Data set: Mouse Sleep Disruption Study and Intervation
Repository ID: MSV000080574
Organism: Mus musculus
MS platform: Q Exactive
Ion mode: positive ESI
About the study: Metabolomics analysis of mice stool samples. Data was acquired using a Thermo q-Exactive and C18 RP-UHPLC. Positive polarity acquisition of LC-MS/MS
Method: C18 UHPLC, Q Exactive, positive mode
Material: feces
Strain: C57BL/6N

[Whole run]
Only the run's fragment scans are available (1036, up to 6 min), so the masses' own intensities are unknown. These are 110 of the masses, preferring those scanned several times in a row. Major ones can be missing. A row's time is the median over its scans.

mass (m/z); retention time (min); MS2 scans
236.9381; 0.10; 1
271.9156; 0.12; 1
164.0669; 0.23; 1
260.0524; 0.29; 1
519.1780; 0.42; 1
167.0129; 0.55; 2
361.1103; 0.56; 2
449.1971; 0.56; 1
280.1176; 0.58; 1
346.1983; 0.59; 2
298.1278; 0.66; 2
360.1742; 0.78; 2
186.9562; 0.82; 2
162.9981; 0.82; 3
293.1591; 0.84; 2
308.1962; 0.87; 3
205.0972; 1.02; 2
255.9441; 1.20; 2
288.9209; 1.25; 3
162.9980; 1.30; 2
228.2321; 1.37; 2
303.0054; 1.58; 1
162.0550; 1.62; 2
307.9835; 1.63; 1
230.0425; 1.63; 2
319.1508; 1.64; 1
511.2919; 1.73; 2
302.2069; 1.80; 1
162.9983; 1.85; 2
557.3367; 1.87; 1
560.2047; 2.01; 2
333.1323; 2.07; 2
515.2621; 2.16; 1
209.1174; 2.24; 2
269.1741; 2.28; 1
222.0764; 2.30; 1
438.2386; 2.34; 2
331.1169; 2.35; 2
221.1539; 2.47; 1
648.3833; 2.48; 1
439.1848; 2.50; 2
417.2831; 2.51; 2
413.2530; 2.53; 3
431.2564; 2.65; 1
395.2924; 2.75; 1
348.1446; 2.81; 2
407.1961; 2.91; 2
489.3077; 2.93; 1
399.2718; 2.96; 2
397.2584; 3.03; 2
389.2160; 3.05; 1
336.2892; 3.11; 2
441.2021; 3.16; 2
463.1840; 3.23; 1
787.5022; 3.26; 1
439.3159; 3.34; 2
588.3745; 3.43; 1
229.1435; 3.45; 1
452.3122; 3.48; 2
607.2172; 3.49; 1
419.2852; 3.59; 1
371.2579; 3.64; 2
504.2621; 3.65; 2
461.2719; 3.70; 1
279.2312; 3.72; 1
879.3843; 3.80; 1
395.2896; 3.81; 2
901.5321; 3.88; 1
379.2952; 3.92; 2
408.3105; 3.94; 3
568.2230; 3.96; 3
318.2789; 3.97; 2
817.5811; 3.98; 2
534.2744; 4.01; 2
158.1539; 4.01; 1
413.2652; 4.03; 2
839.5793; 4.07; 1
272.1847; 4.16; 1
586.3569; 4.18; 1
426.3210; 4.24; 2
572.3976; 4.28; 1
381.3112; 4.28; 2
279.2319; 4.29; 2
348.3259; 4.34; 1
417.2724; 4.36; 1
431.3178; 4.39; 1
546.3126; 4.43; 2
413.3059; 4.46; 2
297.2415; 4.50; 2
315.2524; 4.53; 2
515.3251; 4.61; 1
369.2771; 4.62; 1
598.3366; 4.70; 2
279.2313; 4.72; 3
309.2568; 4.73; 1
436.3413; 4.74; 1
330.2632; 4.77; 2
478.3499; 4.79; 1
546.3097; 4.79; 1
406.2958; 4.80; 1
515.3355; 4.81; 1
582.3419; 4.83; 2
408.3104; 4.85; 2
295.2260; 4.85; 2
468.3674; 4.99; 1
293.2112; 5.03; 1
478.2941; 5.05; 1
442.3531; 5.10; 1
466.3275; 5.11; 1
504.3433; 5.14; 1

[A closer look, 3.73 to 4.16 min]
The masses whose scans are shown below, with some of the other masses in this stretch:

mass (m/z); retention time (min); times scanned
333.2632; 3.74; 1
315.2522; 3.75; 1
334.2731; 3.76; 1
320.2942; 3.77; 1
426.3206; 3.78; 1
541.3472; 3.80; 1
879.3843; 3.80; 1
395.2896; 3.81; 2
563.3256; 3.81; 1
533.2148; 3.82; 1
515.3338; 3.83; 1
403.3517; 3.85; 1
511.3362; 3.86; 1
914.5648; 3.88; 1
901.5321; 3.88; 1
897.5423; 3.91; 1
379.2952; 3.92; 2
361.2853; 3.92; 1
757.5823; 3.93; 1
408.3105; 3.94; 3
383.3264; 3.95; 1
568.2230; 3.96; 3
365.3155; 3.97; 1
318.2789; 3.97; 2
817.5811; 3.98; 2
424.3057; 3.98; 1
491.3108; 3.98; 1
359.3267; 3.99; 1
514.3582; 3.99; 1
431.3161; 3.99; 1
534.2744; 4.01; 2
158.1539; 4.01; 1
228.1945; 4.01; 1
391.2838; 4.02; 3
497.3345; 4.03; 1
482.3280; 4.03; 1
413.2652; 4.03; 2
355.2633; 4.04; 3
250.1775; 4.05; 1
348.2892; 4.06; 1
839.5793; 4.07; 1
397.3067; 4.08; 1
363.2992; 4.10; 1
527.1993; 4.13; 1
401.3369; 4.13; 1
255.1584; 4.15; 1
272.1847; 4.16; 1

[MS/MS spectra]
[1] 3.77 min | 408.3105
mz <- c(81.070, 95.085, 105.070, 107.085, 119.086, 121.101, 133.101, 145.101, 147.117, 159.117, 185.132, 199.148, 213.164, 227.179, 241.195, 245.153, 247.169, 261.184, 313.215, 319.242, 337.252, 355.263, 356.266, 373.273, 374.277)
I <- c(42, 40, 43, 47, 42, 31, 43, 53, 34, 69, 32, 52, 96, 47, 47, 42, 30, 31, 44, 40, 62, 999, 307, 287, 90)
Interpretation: [M+NH4]+ of C24H38O4; a weak lead is 7alpha-hydroxy-3-oxo-5beta-cholan-24-oate, CC(CCC(=O)O)C1CCC2C3C(O)CC4CC(=O)CCC4(C)C3CCC12C or something close to it.
Annotated peaks:
- 81.070: C6H9+
- 95.085: C7H11+
- 105.070: C8H9+
- 107.085: C8H11+
- 119.086: C9H11+
- 133.101: C10H13+
- 145.101: C11H13+
- 159.117: C12H15+
- 199.148: C15H19+
- 213.164: C16H21+
- 313.215: C21H29O2+
- 319.242: C24H31+
- 337.252: C24H33O+
- 355.263: C24H35O2+ (2 H2O + NH3 lost)
- 373.273: C24H37O3+ (H2O + NH3 lost)

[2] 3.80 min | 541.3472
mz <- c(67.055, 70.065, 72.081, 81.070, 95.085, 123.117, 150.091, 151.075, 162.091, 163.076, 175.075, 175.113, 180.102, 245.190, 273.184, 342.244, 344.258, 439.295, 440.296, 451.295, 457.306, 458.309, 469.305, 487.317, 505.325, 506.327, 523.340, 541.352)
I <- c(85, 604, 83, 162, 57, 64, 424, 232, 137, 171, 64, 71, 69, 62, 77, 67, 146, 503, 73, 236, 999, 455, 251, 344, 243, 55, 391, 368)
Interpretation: Tentative composition C28H49N2O8+.
Annotated peaks:
- 67.055: C5H7+
- 70.065: C4H8N+
- 72.081: C4H10N+
- 81.070: C6H9+
- 95.085: C7H11+
- 123.117: C9H15+
- 150.091: C9H12NO+
- 151.075: C9H11O2+
- 162.091: C10H12NO+
- 163.076: C10H11O2+
- 175.075: C11H11O2+
- 180.102: C10H14NO2+
- 245.190: C17H25O+
- 273.184: C18H25O2+
- 344.258: C22H34NO2+ (C6H15NO6 lost)
- 439.295: C27H39N2O3+
- 451.295: C28H39N2O3+
- 457.306: C27H41N2O4+
- 469.305: C28H41N2O4+
- 487.317: C28H43N2O5+ (3 H2O lost)
- 505.325: C28H45N2O6+ (2 H2O lost)
- 523.340: C28H47N2O7+ (H2O lost)
- 541.352: C28H49N2O8+ (precursor)

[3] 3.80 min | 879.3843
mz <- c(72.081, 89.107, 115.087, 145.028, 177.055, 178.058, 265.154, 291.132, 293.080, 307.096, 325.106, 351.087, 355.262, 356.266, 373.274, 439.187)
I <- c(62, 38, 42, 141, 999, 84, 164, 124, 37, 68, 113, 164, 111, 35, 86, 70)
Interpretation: Tentative composition C48H55N4O12+.
Annotated peaks:
- 72.081: C4H10N+
- 115.087: C5H11N2O+
- 145.028: C9H5O2+
- 177.055: C10H9O3+
- 265.154: C14H21N2O3+
- 291.132: C15H19N2O4+
- 325.106: C19H17O5+
- 355.262: C24H35O2+
- 373.274: C24H37O3+
- 439.187: C24H27N2O6+

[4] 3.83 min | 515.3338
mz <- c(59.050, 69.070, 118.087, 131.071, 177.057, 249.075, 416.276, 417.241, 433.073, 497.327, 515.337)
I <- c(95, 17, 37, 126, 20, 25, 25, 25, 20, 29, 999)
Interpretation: By mass alone: 131.071 C6H11O3+, 118.087 C5H12NO2+, 69.070 C5H9+, 59.050 C3H7O+. Candidate ion formulas, none certain: C26H47N2O8+ 0.30. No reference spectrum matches.

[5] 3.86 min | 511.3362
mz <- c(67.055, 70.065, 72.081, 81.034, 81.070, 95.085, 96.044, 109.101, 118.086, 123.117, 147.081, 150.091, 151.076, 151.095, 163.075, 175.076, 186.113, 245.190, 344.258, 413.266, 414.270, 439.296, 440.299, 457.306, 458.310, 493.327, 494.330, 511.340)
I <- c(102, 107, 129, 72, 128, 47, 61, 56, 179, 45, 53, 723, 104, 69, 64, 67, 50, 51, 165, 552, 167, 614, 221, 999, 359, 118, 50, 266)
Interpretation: Ion C27H47N2O7+, likely [M+H]+ of C27H46N2O7; structure open. A better scan would help confirm this.
Annotated peaks:
- 67.055: C5H7+
- 70.065: C4H8N+
- 72.081: C4H10N+
- 81.034: C5H5O+
- 81.070: C6H9+
- 95.085: C7H11+
- 96.044: C5H6NO+
- 109.101: C8H13+
- 118.086: C5H12NO2+
- 123.117: C9H15+
- 147.081: C10H11O+
- 150.091: C9H12NO+
- 151.076: C9H11O2+
- 163.075: C10H11O2+
- 175.076: C11H11O2+
- 186.113: C9H16NO3+
- 245.190: C17H25O+
- 344.258: C22H34NO2+ (C5H13NO5 lost)
- 439.296: C27H39N2O3+
- 457.306: C27H41N2O4+ (3 H2O lost)
- 493.327: C27H45N2O6+ (H2O lost)
- 511.340: C27H47N2O7+ (precursor)

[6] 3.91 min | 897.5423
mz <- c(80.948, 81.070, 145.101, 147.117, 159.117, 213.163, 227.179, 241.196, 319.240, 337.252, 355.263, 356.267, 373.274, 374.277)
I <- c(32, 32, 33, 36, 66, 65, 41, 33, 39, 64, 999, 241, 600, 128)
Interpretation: Tentative composition C48H78N2NaO12+. This ion alone may not settle the call.
Annotated peaks:
- 159.117: C12H15+
- 213.163: C16H21+
- 227.179: C17H23+
- 355.263: C24H35O2+
- 373.274: C24H37O3+

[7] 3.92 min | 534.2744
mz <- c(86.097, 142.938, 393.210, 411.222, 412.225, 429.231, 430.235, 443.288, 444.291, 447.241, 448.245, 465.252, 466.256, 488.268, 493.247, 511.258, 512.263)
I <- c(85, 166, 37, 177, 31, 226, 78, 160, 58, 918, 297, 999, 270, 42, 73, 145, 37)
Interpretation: By mass alone: 86.097 C5H12N+. Candidate ion formulas, none certain: C25H44NO9S+ 0.10. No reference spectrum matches.

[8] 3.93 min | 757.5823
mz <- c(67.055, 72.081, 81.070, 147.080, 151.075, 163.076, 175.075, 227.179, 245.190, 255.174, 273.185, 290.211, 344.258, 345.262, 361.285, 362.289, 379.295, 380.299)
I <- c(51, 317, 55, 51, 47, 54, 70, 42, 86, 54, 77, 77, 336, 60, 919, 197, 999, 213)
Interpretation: Tentative composition C44H77N4O6+.
Annotated peaks:
- 67.055: C5H7+
- 72.081: C4H10N+
- 81.070: C6H9+
- 147.080: C10H11O+
- 151.075: C9H11O2+
- 163.076: C10H11O2+
- 175.075: C11H11O2+
- 227.179: C17H23+
- 245.190: C17H25O+
- 255.174: C18H23O+
- 273.185: C18H25O2+
- 290.211: C18H28NO2+
- 344.258: C22H34NO2+
- 361.285: C22H37N2O2+
- 379.295: C22H39N2O3+

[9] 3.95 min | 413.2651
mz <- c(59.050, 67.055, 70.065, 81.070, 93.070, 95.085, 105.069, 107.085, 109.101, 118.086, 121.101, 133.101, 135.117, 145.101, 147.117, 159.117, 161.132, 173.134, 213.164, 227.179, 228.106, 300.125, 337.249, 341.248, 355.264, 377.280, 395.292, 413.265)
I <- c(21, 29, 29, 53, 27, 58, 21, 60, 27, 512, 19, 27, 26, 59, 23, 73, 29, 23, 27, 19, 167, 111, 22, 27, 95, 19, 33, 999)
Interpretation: Tentative composition C24H38NaO4+. A better scan would help confirm this.

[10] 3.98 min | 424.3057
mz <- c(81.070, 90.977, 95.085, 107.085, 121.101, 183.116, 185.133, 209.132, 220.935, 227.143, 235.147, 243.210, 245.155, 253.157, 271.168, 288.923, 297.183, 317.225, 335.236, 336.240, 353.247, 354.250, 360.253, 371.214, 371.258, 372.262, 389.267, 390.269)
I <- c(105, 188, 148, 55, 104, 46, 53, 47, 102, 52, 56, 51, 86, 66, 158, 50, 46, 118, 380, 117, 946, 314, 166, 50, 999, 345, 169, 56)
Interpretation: Likely 3-Dehydrocholic acid, CC(CCC(=O)O)C1CCC2C3C(O)CC4CC(=O)CCC4(C)C3CC(O)C12C or a close isomer (C24H38O5, [M+NH4]+). Class: Steroids and steroid derivatives.
Annotated peaks:
- 81.070: C6H9+
- 95.085: C7H11+
- 107.085: C8H11+
- 121.101: C9H13+
- 183.116: C14H15+
- 185.133: C14H17+
- 209.132: C16H17+
- 227.143: C16H19O+
- 243.210: C18H27+ (C6H15NO5 lost)
- 335.236: C24H31O+
- 353.247: C24H33O2+
- 360.253: C22H34NO3+
- 371.258: C24H35O3+ (2 H2O + NH3 lost)
- 389.267: C24H37O4+ (H2O + NH3 lost)
Ranked candidates for C24H38O5 [M+NH4]+:
- 3-Dehydrocholic acid, CC(CCC(=O)O)C1CCC2C3C(O)CC4CC(=O)CCC4(C)C3CC(O)C12C (0.37)
- not listed (0.63)

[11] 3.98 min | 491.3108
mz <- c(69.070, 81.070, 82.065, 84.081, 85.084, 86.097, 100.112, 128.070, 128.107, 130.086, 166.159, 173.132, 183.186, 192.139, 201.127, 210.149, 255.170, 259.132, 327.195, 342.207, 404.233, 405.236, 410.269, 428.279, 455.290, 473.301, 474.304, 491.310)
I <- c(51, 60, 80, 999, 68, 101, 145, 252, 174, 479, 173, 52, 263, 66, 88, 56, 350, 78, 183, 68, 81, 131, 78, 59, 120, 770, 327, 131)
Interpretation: Tentative composition C27H43N2O6+.
Annotated peaks:
- 69.070: C5H9+
- 81.070: C6H9+
- 82.065: C5H8N+
- 84.081: C5H10N+
- 86.097: C5H12N+
- 100.112: C6H14N+
- 128.070: C6H10NO2+
- 128.107: C7H14NO+
- 130.086: C6H12NO2+
- 166.159: C11H20N+
- 173.132: C13H17+
- 183.186: C11H23N2+
- 192.139: C12H18NO+
- 201.127: C14H17O+
- 210.149: C12H20NO2+
- 255.170: C13H23N2O3+
- 259.132: C16H19O3+
- 327.195: C21H27O3+ (C6H16N2O3 lost)
- 342.207: C21H28NO3+ (C6H15NO3 lost)
- 405.236: C22H33N2O5+ (C5H10O lost)
- 410.269: C26H36NO3+
- 428.279: C26H38NO4+ (CH5NO2 lost)
- 455.290: C27H39N2O4+ (2 H2O lost)
- 473.301: C27H41N2O5+ (H2O lost)
- 491.310: C27H43N2O6+ (precursor)

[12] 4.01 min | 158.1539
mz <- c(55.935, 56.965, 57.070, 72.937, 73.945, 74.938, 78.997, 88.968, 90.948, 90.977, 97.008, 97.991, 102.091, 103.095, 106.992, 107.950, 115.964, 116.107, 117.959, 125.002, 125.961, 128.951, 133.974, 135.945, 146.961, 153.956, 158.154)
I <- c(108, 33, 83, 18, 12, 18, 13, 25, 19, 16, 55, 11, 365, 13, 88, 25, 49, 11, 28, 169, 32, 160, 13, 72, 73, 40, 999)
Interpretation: Ion C9H20NO+, likely [M+H]+ of C9H19NO; structure open.

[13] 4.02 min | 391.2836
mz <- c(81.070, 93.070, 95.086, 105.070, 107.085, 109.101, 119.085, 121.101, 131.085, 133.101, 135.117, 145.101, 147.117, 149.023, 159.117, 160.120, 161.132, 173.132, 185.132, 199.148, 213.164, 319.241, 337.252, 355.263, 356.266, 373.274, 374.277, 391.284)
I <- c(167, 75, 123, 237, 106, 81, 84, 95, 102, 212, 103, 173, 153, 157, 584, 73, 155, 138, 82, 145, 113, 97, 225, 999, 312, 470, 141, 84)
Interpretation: Likely cholic acid, CC(CCC(=O)O)C1CCC2C3C(O)CC4CC(O)CCC4(C)C3CC(O)C12C or a close isomer (C24H40O5, [M+H-H2O]+). Class: Steroids and steroid derivatives.
Annotated peaks:
- 81.070: C6H9+
- 93.070: C7H9+
- 95.086: C7H11+
- 105.070: C8H9+
- 107.085: C8H11+
- 109.101: C8H13+
- 119.085: C9H11+
- 121.101: C9H13+
- 131.085: C10H11+
- 133.101: C10H13+
- 135.117: C10H15+
- 145.101: C11H13+
- 147.117: C11H15+
- 149.023: C8H5O3+
- 159.117: C12H15+
- 161.132: C12H17+
- 173.132: C13H17+
- 185.132: C14H17+
- 199.148: C15H19+ (C9H20O4 lost)
- 213.164: C16H21+ (C8H18O4 lost)
- 319.241: C24H31+
- 337.252: C24H33O+ (3 H2O lost)
- 355.263: C24H35O2+ (2 H2O lost)
- 373.274: C24H37O3+ (H2O lost)
- 391.284: C24H39O4+ (precursor)
Ranked candidates:
- cholic acid, CC(CCC(=O)O)C1CCC2C3C(O)CC4CC(O)CCC4(C)C3CC(O)C12C as [M+H-H2O]+ (0.35)
- CC(CCC(=O)O)C1CCC2C3CCC4CC(O)CCC4(C)C34OC4CC12C as [M+H]+ (0.04)
- 3beta-Hydroxy-11-oxo-5beta-cholan-24-oic Acid, CC(CCC(=O)O)C1CCC2C3CCC4CC(O)CCC4(C)C3C(=O)CC12C as [M+H]+ (0.04)
- CC(CCC(=O)O)C1CCC2C3C(O)CC4CC(O)CCC4(C)C3C(O)CC12C as [M+H-H2O]+ (0.04)
- 3alpha,12alpha,15alpha-Trihydroxy-5beta-cholan-24-oic Acid, CC(CCC(=O)O)C1CC(O)C2C3CCC4CC(O)CCC4(C)C3CC(O)C12C as [M+H-H2O]+ (0.04)
- not listed (0.49)

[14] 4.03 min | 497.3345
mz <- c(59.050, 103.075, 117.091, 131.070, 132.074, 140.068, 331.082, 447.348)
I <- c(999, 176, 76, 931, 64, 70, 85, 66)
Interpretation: Tentative composition C24H49O10+. A better scan would help confirm this.
Annotated peaks:
- 59.050: C3H7O+
- 103.075: C5H11O2+
- 117.091: C6H13O2+
- 131.070: C6H11O3+
Ranked candidates for C24H48O10 [M+H]+:
- CC(O)COC(C)COC(C)COC(C)COC(C)COC(C)COC(C)COC(C)C(=O)O (in silico) (0.13)
- CC(O)COC(C)COC(C)COC(C)C(=O)OC(C)COC(C)COC(C)COC(C)CO (0.04)
- CC(O)COC(C)COC(C)COC(C)COC(C)COC(C)COC(C)COCCC(=O)O (0.03)
- not listed (0.80)

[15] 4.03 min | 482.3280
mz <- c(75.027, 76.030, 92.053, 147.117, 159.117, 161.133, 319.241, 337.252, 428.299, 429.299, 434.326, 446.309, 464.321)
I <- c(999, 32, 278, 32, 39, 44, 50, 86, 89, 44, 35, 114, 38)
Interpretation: [M+H]+ of C27H47NO4S; best candidate, uncertain: CSCCNC(=O)CCC(C)C1CCC2C3C(O)C(O)C4CC(O)CCC4(C)C3CCC12C. Class: Steroids and steroid derivatives.
Annotated peaks:
- 75.027: C3H7S+
- 92.053: C3H10NS+
- 161.133: C12H17+
- 319.241: C24H31+
- 337.252: C24H33O+
- 428.299: C27H42NOS+ (3 H2O lost)
- 446.309: C27H44NO2S+ (2 H2O lost)
Ranked candidates for C27H47NO4S [M+H]+:
- CSCCNC(=O)CCC(C)C1CCC2C3C(O)C(O)C4CC(O)CCC4(C)C3CCC12C (0.58)
- CSCCNC(=O)CCC(C)C1CCC2C3C(O)CC4CC(O)CCC4(C)C3CC(O)C12C (0.17)
- not listed (0.25)

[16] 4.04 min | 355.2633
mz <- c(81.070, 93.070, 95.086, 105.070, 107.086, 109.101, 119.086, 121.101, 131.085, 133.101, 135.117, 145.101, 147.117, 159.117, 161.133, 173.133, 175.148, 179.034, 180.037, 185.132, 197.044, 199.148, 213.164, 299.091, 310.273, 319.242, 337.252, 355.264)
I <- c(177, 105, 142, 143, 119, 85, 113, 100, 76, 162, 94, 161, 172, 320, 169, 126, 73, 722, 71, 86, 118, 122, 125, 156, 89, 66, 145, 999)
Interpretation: Ion formula C24H35O2+; adduct and structure open. Class: Steroids and steroid derivatives. May be an in-source fragment.
Annotated peaks:
- 81.070: C6H9+
- 93.070: C7H9+
- 95.086: C7H11+
- 105.070: C8H9+
- 107.086: C8H11+
- 109.101: C8H13+
- 119.086: C9H11+
- 121.101: C9H13+
- 131.085: C10H11+
- 133.101: C10H13+
- 135.117: C10H15+
- 145.101: C11H13+
- 147.117: C11H15+
- 159.117: C12H15+ (C12H20O2 lost)
- 161.133: C12H17+ (C12H18O2 lost)
- 173.133: C13H17+ (C11H18O2 lost)
- 175.148: C13H19+ (C11H16O2 lost)
- 185.132: C14H17+ (C10H18O2 lost)
- 199.148: C15H19+ (C9H16O2 lost)
- 213.164: C16H21+ (C8H14O2 lost)
- 319.242: C24H31+ (2 H2O lost)
- 337.252: C24H33O+ (H2O lost)
- 355.264: C24H35O2+ (precursor)

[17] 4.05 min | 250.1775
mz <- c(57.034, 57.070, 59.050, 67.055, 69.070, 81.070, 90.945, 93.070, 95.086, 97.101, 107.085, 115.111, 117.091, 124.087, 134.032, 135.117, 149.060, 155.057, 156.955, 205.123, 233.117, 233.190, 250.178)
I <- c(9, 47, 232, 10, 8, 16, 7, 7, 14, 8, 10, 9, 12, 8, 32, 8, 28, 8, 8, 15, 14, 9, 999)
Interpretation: Ion C13H25NNaO2+, likely [M+Na]+ of C13H25NO2; structure open. This ion alone may not settle the call.
Annotated peaks:
- 57.070: C4H9+ (C9H16NNaO2 lost)
- 59.050: C3H7O+ (C10H18NNaO lost)
- 67.055: C5H7+ (C8H18NNaO2 lost)
- 81.070: C6H9+ (C7H16NNaO2 lost)
- 95.086: C7H11+ (C6H14NNaO2 lost)
- 107.085: C8H11+
- 117.091: C6H13O2+ (C7H12NNa lost)
- 250.178: C13H25NNaO2+ (precursor)

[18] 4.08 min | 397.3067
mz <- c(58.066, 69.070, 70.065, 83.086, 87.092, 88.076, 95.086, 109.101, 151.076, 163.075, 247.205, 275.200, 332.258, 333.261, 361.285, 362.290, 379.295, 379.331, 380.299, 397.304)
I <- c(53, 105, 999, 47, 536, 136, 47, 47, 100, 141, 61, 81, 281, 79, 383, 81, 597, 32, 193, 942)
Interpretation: Tentative composition C22H41N2O4+.
Annotated peaks:
- 58.066: C3H8N+
- 69.070: C5H9+
- 70.065: C4H8N+
- 83.086: C6H11+
- 87.092: C4H11N2+
- 88.076: C4H10NO+
- 95.086: C7H11+
- 109.101: C8H13+
- 151.076: C9H11O2+
- 163.075: C10H11O2+
- 247.205: C17H27O+ (C5H14N2O3 lost)
- 332.258: C21H34NO2+
- 361.285: C22H37N2O2+ (2 H2O lost)
- 379.295: C22H39N2O3+ (H2O lost)
- 397.304: C22H41N2O4+ (precursor)

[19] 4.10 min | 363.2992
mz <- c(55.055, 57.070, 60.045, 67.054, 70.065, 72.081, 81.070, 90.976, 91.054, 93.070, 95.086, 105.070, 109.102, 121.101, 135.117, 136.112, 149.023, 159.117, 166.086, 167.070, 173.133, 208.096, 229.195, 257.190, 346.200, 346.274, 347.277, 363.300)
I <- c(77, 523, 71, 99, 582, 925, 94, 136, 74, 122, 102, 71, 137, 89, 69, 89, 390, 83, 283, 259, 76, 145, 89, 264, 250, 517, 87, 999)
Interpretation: Tentative composition C22H39N2O2+.
Annotated peaks:
- 55.055: C4H7+
- 57.070: C4H9+
- 60.045: C2H6NO+
- 67.054: C5H7+
- 70.065: C4H8N+
- 72.081: C4H10N+
- 81.070: C6H9+
- 91.054: C7H7+
- 93.070: C7H9+
- 95.086: C7H11+
- 105.070: C8H9+
- 109.102: C8H13+
- 121.101: C9H13+
- 135.117: C10H15+
- 136.112: C9H14N+
- 159.117: C12H15+
- 166.086: C9H12NO2+ (C13H27N lost)
- 173.133: C13H17+ (C9H22N2O2 lost)
- 229.195: C17H25+ (C5H14N2O2 lost)
- 346.274: C22H36NO2+ (NH3 lost)
- 363.300: C22H39N2O2+ (precursor)

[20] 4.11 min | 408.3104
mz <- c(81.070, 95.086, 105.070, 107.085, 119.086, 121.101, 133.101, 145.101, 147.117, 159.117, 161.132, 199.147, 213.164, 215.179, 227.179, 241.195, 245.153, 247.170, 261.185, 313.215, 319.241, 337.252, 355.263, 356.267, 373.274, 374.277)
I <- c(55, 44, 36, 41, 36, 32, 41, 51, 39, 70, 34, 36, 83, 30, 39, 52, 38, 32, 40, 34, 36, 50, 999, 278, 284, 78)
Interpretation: [M+NH4]+ of C24H38O4; a weak lead is 7alpha-hydroxy-3-oxo-5beta-cholan-24-oate, CC(CCC(=O)O)C1CCC2C3C(O)CC4CC(=O)CCC4(C)C3CCC12C or something close to it. Class: Steroids and steroid derivatives.
Annotated peaks:
- 81.070: C6H9+
- 95.086: C7H11+
- 107.085: C8H11+
- 133.101: C10H13+
- 145.101: C11H13+
- 159.117: C12H15+
- 213.164: C16H21+
- 261.185: C17H25O2+ (C7H17NO2 lost)
- 337.252: C24H33O+
- 355.263: C24H35O2+ (2 H2O + NH3 lost)
- 373.274: C24H37O3+ (H2O + NH3 lost)

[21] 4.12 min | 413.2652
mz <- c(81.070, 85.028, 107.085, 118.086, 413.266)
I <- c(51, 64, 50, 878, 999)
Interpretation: Ion formula C24H38NaO4+; adduct and structure open. A better scan would help confirm this.

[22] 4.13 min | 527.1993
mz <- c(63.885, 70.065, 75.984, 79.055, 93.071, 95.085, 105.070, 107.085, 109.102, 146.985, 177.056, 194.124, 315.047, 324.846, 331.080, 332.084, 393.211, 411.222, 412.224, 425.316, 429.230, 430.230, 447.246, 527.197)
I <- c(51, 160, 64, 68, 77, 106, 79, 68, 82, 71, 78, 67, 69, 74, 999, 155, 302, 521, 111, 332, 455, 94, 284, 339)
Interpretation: By mass alone: 109.102 C8H13+, 107.085 C8H11+, 105.070 C8H9+, 95.085 C7H11+, 93.071 C7H9+, 79.055 C6H7+, 70.065 C4H8N+. Often a marker: 70.065 (proline immonium); isomers are possible. No confident formula. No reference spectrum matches.

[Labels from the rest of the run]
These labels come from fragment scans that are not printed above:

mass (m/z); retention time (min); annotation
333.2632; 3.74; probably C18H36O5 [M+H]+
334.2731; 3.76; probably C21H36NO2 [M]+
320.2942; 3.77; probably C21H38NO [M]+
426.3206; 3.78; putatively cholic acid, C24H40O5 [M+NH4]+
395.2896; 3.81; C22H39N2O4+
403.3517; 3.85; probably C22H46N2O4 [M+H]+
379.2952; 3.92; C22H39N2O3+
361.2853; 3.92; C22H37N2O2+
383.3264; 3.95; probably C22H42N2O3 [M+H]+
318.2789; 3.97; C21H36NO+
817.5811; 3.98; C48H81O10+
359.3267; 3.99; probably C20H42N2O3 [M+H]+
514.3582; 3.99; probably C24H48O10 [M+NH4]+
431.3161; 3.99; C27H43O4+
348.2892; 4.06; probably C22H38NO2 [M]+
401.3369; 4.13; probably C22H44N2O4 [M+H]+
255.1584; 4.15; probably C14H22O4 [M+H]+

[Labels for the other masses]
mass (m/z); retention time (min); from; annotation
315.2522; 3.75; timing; probably [M+H-H2O]+ of the molecule that gives 333.2632 (C18H36O5)
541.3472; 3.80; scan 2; tentatively C28H49N2O8+
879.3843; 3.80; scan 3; tentatively C48H55N4O12+
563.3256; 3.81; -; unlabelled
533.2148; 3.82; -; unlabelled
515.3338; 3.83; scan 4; unlabelled
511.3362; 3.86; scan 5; probably C27H46N2O7 [M+H]+
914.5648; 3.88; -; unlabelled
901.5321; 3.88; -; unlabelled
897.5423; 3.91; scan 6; tentatively C48H78N2NaO12+
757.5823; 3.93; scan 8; tentatively C44H77N4O6+
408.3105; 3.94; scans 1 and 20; tentatively 7alpha-hydroxy-3-oxo-5beta-cholan-24-oate or an isomer, C24H38O4 [M+NH4]+
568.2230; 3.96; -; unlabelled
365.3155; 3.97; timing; probably [M+H-H2O]+ of the molecule that gives 383.3264 (C22H42N2O3)
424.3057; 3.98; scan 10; likely 3-Dehydrocholic acid or an isomer, C24H38O5 [M+NH4]+
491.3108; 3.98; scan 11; tentatively C27H43N2O6+
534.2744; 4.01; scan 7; unlabelled
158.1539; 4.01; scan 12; probably C9H19NO [M+H]+
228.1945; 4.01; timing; probably [M+H]+ of the molecule that gives 250.1775 (C13H25NO2)
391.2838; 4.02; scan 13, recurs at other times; likely cholic acid or an isomer, C24H40O5 [M+H-H2O]+ (perhaps background, or a peak's tail)
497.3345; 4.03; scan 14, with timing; probably [M+H]+ of the molecule that gives 514.3582 (C24H48O10)
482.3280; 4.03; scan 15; tentatively CSCCNC(=O)CCC(C)C1CCC2C3C(O)C(O)C4CC(O)CCC4(C)C3CCC12C, C27H47NO4S [M+H]+
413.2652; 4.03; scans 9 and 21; tentatively C24H38NaO4+
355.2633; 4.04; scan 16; C24H35O2+
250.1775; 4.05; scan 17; probably C13H25NO2 [M+Na]+
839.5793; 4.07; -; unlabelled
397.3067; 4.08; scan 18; tentatively C22H41N2O4+
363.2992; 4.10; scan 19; tentatively C22H39N2O2+
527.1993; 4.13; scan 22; unlabelled
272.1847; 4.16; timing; probably [M+NH4]+ of the molecule that gives 255.1584 (C14H22O4)

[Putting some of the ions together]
- At 3.74 min, 2 masses probably come from one molecule, C18H36O5: 333.2632 [M+H]+ and 315.2522 [M+H-H2O]+.
- At 3.95 min, 2 masses probably come from one molecule, C22H42N2O3: 383.3264 [M+H]+ and 365.3155 [M+H-H2O]+.
- At 3.99 min, 2 masses probably come from one molecule, C24H48O10: 514.3582 [M+NH4]+ and 497.3345 [M+H]+.
- At 4.05 min, 2 masses probably come from one molecule, C13H25NO2: 250.1775 [M+Na]+ and 228.1945 [M+H]+.
- At 4.15 min, 2 masses probably come from one molecule, C14H22O4: 255.1584 [M+H]+ and 272.1847 [M+NH4]+.